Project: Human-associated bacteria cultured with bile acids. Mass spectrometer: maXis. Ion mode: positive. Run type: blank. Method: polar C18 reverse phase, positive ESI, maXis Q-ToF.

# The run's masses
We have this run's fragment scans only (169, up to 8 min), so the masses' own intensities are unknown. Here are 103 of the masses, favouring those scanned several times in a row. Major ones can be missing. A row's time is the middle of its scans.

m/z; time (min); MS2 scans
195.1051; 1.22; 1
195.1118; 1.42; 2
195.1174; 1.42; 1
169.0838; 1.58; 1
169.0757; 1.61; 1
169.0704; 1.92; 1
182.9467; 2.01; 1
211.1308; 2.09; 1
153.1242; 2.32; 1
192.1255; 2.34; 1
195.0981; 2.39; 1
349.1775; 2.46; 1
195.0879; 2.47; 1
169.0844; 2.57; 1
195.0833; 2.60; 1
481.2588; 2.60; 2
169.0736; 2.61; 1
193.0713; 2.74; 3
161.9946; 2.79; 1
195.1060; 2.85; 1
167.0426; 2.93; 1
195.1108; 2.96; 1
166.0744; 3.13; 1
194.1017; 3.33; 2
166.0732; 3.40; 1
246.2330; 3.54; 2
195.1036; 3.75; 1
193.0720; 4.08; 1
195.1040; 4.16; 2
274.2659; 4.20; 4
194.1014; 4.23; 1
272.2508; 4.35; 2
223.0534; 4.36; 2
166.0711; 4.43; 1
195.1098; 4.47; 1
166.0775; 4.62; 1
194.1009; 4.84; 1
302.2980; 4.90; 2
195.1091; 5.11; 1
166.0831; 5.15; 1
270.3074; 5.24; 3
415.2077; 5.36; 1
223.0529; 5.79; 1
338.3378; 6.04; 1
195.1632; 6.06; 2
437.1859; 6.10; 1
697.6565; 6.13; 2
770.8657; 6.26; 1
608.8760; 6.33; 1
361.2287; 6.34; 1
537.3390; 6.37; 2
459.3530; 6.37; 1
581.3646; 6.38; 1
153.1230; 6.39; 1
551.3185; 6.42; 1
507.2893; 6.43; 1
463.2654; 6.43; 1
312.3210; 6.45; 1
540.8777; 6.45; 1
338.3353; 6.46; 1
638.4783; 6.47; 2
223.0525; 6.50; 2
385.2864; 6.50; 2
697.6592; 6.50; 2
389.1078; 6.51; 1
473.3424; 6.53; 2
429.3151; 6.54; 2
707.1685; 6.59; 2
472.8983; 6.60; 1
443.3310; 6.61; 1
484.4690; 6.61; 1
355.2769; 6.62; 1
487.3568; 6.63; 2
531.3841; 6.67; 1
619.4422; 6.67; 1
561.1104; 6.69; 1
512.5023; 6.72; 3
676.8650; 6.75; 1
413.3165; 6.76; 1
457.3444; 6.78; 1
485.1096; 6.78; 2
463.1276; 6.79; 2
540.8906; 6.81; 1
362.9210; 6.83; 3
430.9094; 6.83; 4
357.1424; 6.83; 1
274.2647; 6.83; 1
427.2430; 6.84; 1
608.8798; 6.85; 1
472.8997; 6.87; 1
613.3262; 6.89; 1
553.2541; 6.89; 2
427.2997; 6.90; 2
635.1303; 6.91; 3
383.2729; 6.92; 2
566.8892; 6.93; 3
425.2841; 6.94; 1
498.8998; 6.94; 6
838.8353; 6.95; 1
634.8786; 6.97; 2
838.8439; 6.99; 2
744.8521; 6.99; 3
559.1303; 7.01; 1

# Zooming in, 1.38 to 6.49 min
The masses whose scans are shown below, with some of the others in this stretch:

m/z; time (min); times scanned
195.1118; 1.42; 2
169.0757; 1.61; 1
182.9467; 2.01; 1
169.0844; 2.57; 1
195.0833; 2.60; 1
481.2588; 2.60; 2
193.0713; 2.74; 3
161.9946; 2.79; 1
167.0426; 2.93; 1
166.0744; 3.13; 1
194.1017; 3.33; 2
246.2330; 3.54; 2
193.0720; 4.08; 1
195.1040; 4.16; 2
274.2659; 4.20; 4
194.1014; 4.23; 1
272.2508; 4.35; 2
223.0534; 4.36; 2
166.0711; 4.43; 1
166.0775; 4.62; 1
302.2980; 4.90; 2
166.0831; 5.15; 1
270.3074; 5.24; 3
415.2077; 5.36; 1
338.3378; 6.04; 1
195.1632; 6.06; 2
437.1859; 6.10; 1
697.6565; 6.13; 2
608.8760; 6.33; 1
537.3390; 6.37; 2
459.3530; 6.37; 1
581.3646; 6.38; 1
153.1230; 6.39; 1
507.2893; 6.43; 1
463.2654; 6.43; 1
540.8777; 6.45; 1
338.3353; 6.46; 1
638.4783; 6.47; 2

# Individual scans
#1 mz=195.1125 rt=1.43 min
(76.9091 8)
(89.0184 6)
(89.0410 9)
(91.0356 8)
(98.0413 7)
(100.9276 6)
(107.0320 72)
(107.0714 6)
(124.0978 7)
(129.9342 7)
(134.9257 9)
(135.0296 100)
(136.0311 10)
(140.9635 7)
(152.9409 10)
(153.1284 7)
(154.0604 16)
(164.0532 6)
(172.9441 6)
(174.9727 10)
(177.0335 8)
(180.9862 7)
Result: Ion formula probably C10H15N2O2+. Much of the strong signal is not assigned to this ion.

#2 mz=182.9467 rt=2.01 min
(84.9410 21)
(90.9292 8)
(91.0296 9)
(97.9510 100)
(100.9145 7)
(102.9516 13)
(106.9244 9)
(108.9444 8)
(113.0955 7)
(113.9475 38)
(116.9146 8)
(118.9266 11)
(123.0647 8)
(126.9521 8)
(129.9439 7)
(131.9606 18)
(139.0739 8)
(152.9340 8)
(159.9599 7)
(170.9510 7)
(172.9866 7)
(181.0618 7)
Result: Likely inorganic or metal-containing ion.

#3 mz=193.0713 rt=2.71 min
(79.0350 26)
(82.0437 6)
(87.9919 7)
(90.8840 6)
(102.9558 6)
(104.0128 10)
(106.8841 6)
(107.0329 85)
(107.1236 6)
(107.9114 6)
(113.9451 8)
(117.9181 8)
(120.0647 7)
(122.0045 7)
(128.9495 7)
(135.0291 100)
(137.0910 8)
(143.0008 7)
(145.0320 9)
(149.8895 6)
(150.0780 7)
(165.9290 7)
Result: Ion formula probably C7H13O6+.
Annotated peaks: 107.0329 = C3H7O4+ (C4H6O2 lost) | 135.0291 = C4H7O5+ (C3H6O lost)

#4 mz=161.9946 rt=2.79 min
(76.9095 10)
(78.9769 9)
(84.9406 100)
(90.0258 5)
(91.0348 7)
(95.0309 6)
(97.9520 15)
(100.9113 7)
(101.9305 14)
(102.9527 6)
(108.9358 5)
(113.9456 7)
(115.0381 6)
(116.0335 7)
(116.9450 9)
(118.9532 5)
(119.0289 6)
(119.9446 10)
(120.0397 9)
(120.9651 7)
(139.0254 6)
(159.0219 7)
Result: Unknown.

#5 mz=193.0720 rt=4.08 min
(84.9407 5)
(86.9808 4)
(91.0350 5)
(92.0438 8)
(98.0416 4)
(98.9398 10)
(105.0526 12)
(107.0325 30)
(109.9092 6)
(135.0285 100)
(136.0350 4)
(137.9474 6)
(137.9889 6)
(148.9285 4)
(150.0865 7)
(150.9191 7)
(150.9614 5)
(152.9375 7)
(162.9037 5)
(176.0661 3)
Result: Ion formula probably C7H13O6+. This scan alone may not settle the call.
Annotated peaks: 135.0285 = C4H7O5+ (C3H6O lost)

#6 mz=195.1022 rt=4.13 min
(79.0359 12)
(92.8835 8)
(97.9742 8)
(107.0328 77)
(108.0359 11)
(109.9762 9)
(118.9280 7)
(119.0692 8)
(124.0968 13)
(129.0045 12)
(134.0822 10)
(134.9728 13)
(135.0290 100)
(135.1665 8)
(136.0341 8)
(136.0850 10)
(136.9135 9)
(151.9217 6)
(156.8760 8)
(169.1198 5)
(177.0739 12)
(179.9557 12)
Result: Ion formula probably C11H15O3+. This scan alone may not settle the call. Much of the strong signal is not assigned to this ion.

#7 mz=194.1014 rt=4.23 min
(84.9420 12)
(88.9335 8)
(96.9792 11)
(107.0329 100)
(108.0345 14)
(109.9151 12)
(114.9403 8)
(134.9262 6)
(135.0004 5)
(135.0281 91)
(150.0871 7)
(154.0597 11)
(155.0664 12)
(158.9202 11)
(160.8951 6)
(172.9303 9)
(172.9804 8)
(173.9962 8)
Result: Neutral losses: C3H9N to 135.0281.

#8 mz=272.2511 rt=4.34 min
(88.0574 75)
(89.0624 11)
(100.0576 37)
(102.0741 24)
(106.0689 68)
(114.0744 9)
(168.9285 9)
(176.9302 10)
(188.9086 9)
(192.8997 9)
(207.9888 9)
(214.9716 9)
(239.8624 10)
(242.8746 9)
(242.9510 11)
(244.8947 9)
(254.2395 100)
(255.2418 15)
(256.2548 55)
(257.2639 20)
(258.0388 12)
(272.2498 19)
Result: Neutral losses: H2O to 254.2395.

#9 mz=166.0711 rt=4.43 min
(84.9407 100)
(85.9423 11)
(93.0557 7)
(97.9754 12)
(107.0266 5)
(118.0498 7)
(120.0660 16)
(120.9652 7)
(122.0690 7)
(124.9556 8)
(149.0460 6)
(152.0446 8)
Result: Neutral losses: CH2O2 to 120.0660.

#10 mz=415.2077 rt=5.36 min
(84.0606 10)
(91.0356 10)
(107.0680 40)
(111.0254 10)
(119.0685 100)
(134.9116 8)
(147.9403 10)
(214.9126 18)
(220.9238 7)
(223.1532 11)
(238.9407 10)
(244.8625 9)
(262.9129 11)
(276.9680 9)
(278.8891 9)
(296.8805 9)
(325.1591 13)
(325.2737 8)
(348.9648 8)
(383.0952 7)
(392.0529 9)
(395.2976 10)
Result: Ion formula probably C22H32NaO6+. This scan alone may not settle the call.

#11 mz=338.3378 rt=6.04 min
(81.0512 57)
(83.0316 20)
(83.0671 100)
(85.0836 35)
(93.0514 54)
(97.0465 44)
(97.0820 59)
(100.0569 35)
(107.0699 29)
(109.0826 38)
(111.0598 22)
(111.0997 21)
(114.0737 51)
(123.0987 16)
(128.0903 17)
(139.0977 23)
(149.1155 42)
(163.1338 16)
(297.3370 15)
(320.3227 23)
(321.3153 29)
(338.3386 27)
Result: Unknown.

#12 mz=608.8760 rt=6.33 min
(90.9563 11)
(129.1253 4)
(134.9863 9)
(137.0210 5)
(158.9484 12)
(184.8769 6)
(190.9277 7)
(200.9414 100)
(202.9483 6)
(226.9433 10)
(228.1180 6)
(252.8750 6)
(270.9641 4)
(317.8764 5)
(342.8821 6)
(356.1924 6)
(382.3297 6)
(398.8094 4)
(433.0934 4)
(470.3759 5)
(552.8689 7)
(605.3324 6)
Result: Likely inorganic or metal-containing ion.

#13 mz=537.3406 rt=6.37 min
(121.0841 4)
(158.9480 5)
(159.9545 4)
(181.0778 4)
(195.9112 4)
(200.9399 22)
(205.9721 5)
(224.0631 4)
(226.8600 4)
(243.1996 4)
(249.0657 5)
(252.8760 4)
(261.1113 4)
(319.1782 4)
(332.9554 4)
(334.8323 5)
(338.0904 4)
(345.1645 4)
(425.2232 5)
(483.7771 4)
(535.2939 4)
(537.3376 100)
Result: Ion formula probably C28H50NaO8+. This scan alone may not settle the call.

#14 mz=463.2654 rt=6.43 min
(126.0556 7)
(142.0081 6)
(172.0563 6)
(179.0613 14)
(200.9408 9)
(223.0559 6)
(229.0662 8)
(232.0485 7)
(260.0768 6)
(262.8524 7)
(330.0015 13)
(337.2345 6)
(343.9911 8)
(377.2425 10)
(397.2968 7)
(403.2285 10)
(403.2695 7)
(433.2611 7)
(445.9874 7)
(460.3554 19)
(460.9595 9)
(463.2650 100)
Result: Ion formula probably C24H40NaO7+. This scan alone may not settle the call.

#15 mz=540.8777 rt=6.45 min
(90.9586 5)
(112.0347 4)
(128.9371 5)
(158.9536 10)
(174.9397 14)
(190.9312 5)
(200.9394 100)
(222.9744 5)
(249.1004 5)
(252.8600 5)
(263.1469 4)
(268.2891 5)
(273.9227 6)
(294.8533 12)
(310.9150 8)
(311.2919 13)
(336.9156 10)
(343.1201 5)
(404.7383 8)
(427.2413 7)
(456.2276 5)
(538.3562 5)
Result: Likely inorganic or metal-containing ion.

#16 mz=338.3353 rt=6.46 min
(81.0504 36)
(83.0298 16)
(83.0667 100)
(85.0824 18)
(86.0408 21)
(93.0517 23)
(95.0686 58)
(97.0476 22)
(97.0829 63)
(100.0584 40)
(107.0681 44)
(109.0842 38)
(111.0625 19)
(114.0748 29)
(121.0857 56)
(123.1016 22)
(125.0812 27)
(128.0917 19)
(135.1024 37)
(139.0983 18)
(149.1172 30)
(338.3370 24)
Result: Unassigned.

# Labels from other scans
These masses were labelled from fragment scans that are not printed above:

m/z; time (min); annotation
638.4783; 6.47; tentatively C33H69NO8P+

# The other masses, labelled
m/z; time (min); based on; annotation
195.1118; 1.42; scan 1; tentatively C10H15N2O2+ (the spectrum may be mixed)
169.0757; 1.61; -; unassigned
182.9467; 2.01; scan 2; probably an inorganic or metal-containing ion
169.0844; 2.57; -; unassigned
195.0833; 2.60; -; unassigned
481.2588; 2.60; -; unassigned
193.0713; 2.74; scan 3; tentatively C7H13O6+
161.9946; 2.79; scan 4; unassigned
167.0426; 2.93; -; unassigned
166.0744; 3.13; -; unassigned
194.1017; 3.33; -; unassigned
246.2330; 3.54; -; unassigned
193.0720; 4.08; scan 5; tentatively C7H13O6+
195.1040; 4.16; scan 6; tentatively C11H15O3+ (the spectrum may be mixed)
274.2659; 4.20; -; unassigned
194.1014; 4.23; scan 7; unassigned
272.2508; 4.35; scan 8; unassigned
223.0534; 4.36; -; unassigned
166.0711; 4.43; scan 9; unassigned
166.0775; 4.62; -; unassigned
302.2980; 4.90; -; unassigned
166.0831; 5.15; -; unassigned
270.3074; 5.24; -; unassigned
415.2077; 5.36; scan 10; tentatively C22H32NaO6+
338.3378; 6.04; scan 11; unassigned
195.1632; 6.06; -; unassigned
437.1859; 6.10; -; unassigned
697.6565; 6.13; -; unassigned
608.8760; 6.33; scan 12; probably an inorganic or metal-containing ion
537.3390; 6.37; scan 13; tentatively C28H50NaO8+
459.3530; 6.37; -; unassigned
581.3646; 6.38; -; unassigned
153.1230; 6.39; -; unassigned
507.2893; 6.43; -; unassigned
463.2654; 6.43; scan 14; tentatively C24H40NaO7+
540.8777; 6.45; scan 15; probably an inorganic or metal-containing ion
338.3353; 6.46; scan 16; unassigned